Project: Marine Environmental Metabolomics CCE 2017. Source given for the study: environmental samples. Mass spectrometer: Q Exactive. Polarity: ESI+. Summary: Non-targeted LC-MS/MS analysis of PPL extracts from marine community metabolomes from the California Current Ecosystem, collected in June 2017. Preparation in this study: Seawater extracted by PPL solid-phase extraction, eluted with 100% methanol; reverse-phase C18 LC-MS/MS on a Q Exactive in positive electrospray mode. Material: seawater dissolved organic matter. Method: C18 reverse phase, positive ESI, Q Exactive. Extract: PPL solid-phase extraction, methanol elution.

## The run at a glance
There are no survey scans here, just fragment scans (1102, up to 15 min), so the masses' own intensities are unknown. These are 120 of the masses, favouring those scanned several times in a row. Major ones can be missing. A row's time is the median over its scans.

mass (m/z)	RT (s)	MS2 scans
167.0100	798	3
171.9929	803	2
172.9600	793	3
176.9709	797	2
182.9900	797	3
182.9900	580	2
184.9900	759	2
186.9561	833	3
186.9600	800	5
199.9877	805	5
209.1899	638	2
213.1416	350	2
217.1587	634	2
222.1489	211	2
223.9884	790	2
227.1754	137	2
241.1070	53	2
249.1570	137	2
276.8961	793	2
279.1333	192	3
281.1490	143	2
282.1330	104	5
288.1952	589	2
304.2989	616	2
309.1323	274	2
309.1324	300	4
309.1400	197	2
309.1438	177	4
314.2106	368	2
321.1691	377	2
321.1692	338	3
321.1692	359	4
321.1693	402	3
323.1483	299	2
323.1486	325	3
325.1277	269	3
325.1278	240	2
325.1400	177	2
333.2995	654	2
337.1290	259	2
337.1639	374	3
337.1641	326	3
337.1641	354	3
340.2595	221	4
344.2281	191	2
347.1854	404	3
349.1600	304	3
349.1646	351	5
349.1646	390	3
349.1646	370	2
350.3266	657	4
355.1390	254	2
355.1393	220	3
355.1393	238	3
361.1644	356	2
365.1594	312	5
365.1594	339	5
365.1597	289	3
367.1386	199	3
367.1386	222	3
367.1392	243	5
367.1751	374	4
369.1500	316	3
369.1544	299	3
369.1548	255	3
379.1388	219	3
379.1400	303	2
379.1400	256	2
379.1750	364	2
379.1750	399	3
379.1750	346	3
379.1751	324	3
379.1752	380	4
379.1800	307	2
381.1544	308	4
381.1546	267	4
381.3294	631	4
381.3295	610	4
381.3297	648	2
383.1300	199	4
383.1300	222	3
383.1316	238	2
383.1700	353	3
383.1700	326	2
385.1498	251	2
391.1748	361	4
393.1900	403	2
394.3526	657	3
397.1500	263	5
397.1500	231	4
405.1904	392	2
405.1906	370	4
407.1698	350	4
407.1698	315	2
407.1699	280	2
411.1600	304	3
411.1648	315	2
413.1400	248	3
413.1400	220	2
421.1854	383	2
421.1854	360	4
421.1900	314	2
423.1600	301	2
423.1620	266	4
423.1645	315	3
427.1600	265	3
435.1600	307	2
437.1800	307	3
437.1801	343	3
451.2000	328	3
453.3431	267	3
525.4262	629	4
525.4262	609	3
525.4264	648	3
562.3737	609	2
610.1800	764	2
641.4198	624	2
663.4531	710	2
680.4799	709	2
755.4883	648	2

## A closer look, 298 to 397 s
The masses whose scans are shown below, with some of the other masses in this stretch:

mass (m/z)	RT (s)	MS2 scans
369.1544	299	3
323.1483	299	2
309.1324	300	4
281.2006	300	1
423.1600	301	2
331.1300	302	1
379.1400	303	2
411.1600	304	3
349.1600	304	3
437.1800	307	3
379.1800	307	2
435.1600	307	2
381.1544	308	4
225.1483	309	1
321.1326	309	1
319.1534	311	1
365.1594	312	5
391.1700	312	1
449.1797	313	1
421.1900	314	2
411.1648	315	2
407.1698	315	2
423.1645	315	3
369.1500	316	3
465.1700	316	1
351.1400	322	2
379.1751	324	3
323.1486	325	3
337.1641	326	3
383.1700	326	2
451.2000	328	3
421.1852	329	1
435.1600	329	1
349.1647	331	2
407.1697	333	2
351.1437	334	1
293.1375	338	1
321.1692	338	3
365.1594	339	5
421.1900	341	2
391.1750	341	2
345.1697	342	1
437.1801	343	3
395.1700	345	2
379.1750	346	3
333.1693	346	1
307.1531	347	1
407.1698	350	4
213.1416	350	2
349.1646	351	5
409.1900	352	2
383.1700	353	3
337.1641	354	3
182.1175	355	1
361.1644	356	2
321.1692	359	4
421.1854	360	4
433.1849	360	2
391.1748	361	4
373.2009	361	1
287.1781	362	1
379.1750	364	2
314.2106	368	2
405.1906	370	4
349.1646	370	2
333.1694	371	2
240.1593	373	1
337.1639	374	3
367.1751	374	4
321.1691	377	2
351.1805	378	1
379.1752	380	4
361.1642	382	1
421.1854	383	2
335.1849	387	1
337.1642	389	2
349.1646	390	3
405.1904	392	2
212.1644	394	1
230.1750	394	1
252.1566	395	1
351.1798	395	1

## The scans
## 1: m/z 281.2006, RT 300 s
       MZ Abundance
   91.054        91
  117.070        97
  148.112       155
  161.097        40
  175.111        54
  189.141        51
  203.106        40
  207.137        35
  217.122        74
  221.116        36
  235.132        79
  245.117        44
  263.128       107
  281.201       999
Low-mass fragments fit 148.112 C10H14N+, 117.070 C9H9+, 91.054 C7H7+. Possible markers: 91.054 (benzyl or tropylium). No formula scored well. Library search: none.

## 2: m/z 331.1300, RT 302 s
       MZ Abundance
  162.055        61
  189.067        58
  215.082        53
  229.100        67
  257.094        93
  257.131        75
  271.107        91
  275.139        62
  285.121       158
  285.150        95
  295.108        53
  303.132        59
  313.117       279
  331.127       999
Ion formula probably C17H19N2O5+. This scan alone may not settle the call.

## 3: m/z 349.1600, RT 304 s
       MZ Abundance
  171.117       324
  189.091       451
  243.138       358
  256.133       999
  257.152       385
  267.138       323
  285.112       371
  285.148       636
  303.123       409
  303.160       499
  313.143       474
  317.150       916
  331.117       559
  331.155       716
Low-mass fragments fit 171.117 C13H15+. No formula scored well. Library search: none.

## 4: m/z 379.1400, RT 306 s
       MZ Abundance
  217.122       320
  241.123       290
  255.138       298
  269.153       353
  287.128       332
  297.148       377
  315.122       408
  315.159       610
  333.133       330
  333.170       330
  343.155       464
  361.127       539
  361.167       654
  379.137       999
Fragments: 361.127 C19H21O7+, 333.133 C18H21O6+, 315.122 C18H19O5+, 287.128 C17H19O4+, 255.138 C17H19O2+, 217.122 C14H17O2+. Ion formula C19H23O8+; adduct and structure open. Confidence 0.98.

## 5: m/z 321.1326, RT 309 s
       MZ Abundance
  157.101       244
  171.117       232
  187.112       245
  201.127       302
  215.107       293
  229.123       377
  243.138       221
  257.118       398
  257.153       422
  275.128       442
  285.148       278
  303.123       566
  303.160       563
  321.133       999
Precursor loses H2O to 303.123, CH2O2 to 275.128, CH2O2 + H2O to 257.118. Fragment formulas: 303.123 C17H19O5+, 275.128 C16H19O4+, 257.118 C16H17O3+. Ion C17H21O6+, likely [M+H]+ of C17H20O6; structure open. Confidence 0.88.

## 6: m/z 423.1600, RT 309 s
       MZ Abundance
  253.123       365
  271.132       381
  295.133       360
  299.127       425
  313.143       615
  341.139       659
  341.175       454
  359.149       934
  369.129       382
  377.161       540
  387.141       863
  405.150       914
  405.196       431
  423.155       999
Probably not a sample metabolite as such: calcium adduct ion, CaC16H33NO7S+. This scan alone may not settle the call. Confidence 0.80.

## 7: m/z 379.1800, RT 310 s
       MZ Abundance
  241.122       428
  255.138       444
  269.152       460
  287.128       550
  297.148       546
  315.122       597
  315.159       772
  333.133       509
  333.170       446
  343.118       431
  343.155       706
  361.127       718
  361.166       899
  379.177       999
No formula scored well. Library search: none.

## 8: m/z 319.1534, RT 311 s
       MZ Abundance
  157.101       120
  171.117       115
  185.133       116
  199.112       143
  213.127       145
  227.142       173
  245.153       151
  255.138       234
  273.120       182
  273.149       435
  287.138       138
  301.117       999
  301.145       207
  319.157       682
Precursor loses CH2O2 to 273.149, CH2O2 + H2O to 255.138, C2H2O3 to 245.153, C6H10O5 to 157.101. Low-mass fragments fit 171.117 C13H15+, 157.101 C12H13+. No formula scored well. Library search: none.

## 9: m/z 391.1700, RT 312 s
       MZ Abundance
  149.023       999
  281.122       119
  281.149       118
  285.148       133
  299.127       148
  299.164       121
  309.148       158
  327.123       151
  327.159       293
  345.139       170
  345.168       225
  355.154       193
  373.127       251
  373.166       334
No formula scored well. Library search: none.

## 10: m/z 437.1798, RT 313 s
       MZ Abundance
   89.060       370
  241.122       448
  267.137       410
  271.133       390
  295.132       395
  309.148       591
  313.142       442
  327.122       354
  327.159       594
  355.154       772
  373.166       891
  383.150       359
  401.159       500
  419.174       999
Precursor loses 2 H2O to 401.159, 3 H2O to 383.150. Peaks explained: 355.154 C21H23O5+, 327.159 C20H23O4+. Ion C22H29O9+, likely [M+H]+ of C22H28O9; structure open. Confidence 0.85.

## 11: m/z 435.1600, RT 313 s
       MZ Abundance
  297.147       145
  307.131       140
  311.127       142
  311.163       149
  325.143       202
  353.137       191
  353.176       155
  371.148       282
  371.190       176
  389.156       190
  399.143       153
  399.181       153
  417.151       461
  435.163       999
Probably not a sample metabolite as such: calcium adduct ion, CaC17H33NO7S+. Confidence 0.50.

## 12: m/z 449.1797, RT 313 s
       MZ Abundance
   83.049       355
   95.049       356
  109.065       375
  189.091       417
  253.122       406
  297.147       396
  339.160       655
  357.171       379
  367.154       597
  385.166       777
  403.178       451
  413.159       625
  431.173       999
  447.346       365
Precursor loses 2 H2O to 413.159. Low-mass fragments fit 109.065 C7H9O+, 95.049 C6H7O+, 83.049 C5H7O+. No formula scored well. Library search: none.

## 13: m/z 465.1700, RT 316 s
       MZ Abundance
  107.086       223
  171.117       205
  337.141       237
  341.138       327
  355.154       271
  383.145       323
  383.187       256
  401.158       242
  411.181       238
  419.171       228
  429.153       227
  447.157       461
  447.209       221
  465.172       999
Low-mass fragments fit 171.117 C13H15+, 107.086 C8H11+. No formula scored well. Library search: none.

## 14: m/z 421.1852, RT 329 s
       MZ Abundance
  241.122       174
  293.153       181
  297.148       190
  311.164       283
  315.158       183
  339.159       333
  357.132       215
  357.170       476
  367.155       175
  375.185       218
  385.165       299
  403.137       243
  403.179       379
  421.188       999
Assigned ions: 385.165 C22H25O6+, 357.170 C21H25O5+, 339.159 C21H23O4+, 311.164 C20H23O3+. Ion C22H29O8+, likely [M+H]+ of C22H28O8; structure open. Confidence 0.90.

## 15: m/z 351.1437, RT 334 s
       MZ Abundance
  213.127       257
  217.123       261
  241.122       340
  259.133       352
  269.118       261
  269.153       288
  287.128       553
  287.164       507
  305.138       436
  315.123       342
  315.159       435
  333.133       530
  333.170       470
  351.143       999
Peaks explained: 333.133 C18H21O6+, 305.138 C17H21O5+, 287.128 C17H19O4+. Ion formula C18H23O7+; adduct and structure open. Confidence 1.00.

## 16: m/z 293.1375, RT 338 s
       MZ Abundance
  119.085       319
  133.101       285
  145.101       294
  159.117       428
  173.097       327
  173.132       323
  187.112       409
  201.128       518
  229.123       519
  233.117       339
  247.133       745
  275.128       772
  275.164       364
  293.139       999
Fragment formulas: 275.128 C16H19O4+, 247.133 C15H19O3+, 229.123 C15H17O2+, 201.128 C14H17O+, 187.112 C13H15O+, 159.117 C12H15+. Ion formula C16H21O5+; adduct and structure open. Confidence 1.00.

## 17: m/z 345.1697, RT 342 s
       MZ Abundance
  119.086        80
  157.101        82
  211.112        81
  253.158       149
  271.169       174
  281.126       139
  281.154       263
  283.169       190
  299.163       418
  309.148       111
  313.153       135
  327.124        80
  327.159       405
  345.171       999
Fragment formulas: 327.159 C20H23O4+, 299.163 C19H23O3+, 283.169 C19H23O2+, 281.154 C19H21O2+, 271.169 C18H23O2+, 253.158 C18H21O+. Ion formula C20H25O5+; adduct and structure open. Confidence 1.00.

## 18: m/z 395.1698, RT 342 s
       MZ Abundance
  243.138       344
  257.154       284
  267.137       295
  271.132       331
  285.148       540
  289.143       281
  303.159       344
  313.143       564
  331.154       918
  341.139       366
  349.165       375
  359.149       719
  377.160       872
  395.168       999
Fragment formulas: 377.160 C20H25O7+, 359.149 C20H23O6+, 349.165 C19H25O6+, 331.154 C19H23O5+, 313.143 C19H21O4+, 285.148 C18H21O3+. Ion C20H27O8+, likely [M+H]+ of C20H26O8; structure open. Confidence 0.88.

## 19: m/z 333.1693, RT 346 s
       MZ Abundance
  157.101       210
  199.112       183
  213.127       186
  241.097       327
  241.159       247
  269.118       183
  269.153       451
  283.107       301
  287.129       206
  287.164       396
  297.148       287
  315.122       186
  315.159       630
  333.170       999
Fragment formulas: 315.159 C19H23O4+, 297.148 C19H21O3+, 287.164 C18H23O3+, 269.153 C18H21O2+, 241.159 C17H21O+, 157.101 C12H13+. Ion formula probably C19H25O5+. Confidence 0.86.

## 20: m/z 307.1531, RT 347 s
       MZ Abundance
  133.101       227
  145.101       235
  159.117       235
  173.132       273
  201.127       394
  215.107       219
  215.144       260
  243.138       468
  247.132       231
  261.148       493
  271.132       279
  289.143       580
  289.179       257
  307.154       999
Peaks explained: 289.143 C17H21O4+, 261.148 C16H21O3+, 243.138 C16H19O2+. Ion formula C17H23O5+; adduct and structure open. Confidence 1.00.

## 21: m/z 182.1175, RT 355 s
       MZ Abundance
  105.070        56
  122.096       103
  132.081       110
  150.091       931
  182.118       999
Assigned ions: 150.091 C9H12NO+, 132.081 C9H10N+. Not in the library, but it fragments like 5-acetyl-2,6-dimethyl-2,3-dihydro-1H-pyridin-4-one (CC(=O)C1=C(C)NC(C)CC1=O) offset by +14.0157 = +CH2. That gives C10H15NO2 ([M+H]+). The formula is firmer than the structure.

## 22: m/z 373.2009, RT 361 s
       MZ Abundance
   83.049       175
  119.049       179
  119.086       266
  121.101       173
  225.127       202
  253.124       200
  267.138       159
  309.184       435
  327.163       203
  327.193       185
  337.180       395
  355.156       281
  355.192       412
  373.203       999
Precursor loses 2 H2O to 337.180. Fragment formulas: 337.180 C22H25O3+, 309.184 C21H25O2+, 119.086 C9H11+. Ion C22H29O5+, likely [M+H]+ of C22H28O5; structure open. Confidence 0.85.
Candidates for C22H28O5 [M+H]+, with the chance of each:
meprednisone, CC1CC2C3CCC4=CC(=O)C=CC4(C)C3C(=O)CC2(C)C1(O)C(=O)CO (0.17)
CC1CC2C(C(=O)CC3(C)C2CCC3(O)C(=O)CO)C2(C)C=CC(=O)C=C12 (0.04)
other (0.79)

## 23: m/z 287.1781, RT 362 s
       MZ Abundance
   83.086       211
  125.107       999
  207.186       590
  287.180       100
Formula candidates: C14H27N2O2S+ 0.67. The first would be C14H26N2O2S as [M+H]+. Under C14H27N2O2S+: peaks explained: 207.186 C13H23N2+, 125.107 C7H13N2+. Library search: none.

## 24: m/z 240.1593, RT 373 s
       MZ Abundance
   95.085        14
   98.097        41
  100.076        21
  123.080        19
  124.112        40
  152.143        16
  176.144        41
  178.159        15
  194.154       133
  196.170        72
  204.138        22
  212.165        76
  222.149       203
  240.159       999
Fragments: 222.149 C13H20NO2+, 212.165 C12H22NO2+, 196.170 C12H22NO+, 194.154 C12H20NO+, 176.144 C12H18N+, 98.097 C6H12N+. Ion formula C13H22NO3+; adduct and structure open. Confidence 1.00.

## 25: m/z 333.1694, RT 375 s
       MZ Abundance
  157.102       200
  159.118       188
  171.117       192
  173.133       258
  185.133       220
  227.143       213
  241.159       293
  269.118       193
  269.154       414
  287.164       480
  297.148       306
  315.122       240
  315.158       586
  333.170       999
Assigned product ions: 315.158 C19H23O4+, 287.164 C18H23O3+, 269.154 C18H21O2+. Ion formula C19H25O5+; adduct and structure open. Confidence 1.00.

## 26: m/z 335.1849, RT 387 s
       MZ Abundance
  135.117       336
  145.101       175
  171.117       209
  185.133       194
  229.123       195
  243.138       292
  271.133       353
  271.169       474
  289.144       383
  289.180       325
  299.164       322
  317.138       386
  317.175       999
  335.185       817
Fragment formulas: 317.175 C19H25O4+, 289.144 C17H21O4+, 271.169 C18H23O2+, 271.133 C17H19O3+. Ion formula C19H27O5+; adduct and structure open. Confidence 1.00.

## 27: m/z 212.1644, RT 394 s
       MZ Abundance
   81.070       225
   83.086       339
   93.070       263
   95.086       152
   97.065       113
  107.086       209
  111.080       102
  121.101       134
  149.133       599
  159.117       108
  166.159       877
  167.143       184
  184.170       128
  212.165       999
Ion formula C12H22NO2+; adduct and structure open. Confidence 1.00.

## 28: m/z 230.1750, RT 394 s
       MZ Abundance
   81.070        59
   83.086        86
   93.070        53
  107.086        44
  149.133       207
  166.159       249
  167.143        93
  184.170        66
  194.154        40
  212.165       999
Peaks explained: 212.165 C12H22NO2+, 166.159 C11H20N+. Ion C12H24NO3+, likely [M+H]+ of C12H23NO3; structure open. Confidence 0.98.
Candidates for C12H23NO3 [M+H]+, with the chance of each:
12-amino-12-oxododecanoic acid, NC(=O)CCCCCCCCCCC(=O)O (in silico) (0.21)
other (0.79)

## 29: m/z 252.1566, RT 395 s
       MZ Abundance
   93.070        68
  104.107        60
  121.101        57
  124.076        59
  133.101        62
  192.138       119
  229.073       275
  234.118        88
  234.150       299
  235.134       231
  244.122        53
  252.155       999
Elutes with scan 28, and together they fit one molecule, C12H23NO3, as [M+H]+ there and [M+Na]+ here. Without that clue: Low-mass fragments fit 104.107 C5H14NO+. Possible markers: 104.107 (choline). No formula scored well. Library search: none.

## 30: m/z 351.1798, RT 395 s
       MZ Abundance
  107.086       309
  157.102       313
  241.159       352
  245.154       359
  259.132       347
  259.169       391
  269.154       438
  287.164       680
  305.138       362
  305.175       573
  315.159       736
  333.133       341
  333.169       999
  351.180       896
Fragment formulas: 333.169 C19H25O5+, 315.159 C19H23O4+. Ion C19H27O6+, likely [M+H]+ of C19H26O6; structure open. Confidence 0.93.

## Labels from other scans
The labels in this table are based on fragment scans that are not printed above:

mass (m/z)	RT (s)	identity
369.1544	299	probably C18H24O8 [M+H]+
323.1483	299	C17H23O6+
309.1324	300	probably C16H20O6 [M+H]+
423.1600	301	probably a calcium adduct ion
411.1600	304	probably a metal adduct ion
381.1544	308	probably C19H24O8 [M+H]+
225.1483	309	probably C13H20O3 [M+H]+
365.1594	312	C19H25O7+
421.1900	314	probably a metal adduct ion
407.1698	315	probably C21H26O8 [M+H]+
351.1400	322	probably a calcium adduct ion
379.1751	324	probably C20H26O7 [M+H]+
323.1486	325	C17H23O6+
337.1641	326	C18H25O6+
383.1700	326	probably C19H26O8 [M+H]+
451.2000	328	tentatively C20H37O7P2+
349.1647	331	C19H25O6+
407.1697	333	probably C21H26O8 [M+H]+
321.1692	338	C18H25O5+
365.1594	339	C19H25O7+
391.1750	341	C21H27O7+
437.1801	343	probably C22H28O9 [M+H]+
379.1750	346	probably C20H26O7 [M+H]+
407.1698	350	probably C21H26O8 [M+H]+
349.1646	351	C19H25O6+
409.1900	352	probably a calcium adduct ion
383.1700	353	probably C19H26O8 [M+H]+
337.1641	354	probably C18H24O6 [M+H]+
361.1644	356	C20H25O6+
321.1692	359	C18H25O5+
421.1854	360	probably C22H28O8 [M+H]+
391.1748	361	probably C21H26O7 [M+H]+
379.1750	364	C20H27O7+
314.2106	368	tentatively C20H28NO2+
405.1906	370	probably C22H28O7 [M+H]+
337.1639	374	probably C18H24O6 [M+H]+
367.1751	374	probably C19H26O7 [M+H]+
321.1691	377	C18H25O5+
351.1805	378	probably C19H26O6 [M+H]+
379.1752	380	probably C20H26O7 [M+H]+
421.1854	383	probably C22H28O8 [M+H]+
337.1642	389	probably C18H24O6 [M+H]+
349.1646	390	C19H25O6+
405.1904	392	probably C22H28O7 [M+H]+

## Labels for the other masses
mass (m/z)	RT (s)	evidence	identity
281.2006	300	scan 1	unknown
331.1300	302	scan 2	tentatively C17H19N2O5+
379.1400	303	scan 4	C19H23O8+
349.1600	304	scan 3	unknown
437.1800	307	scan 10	probably C22H28O9 [M+H]+
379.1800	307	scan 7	unknown
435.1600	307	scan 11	probably a calcium adduct ion
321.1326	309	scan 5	probably C17H20O6 [M+H]+
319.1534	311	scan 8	unknown
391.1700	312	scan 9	unknown
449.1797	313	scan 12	unknown
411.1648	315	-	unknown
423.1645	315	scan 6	probably a calcium adduct ion
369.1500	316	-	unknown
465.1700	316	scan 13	unknown
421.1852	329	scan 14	probably C22H28O8 [M+H]+
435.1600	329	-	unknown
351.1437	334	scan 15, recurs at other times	C18H23O7+ (perhaps background, or a peak's tail)
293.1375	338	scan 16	C16H21O5+
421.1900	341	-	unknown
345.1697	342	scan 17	C20H25O5+
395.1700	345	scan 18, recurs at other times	probably C20H26O8 [M+H]+ (perhaps background, or a peak's tail)
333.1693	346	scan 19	tentatively C19H25O5+
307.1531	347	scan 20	C17H23O5+
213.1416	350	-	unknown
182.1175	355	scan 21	probably C10H15NO2 [M+H]+
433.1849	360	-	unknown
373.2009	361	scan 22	probably C22H28O5 [M+H]+
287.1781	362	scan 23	unknown
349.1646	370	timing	probably [M+H-H2O]+ of the molecule that gives 367.1751 (C19H26O7)
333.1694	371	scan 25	C19H25O5+
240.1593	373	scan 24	C13H22NO3+
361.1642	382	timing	probably [M+H-H2O]+ of the molecule that gives 379.1752 (C20H26O7)
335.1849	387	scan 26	C19H27O5+
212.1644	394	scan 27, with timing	probably [M+H-H2O]+ of the molecule that gives 230.1750 (C12H23NO3)
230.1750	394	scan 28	probably C12H23NO3 [M+H]+
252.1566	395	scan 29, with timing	probably [M+Na]+ of the molecule that gives 230.1750 (C12H23NO3)
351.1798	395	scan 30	probably C19H26O6 [M+H]+

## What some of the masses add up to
- At 374 s, 2 masses probably come from one molecule, C19H26O7: 367.1751 [M+H]+ and 349.1646 [M+H-H2O]+.
- At 380 s, 2 masses probably come from one molecule, C20H26O7: 379.1752 [M+H]+ and 361.1642 [M+H-H2O]+.
- At 394 s, 3 masses probably come from one molecule, C12H23NO3: 230.1750 [M+H]+, 252.1566 [M+Na]+ and 212.1644 [M+H-H2O]+.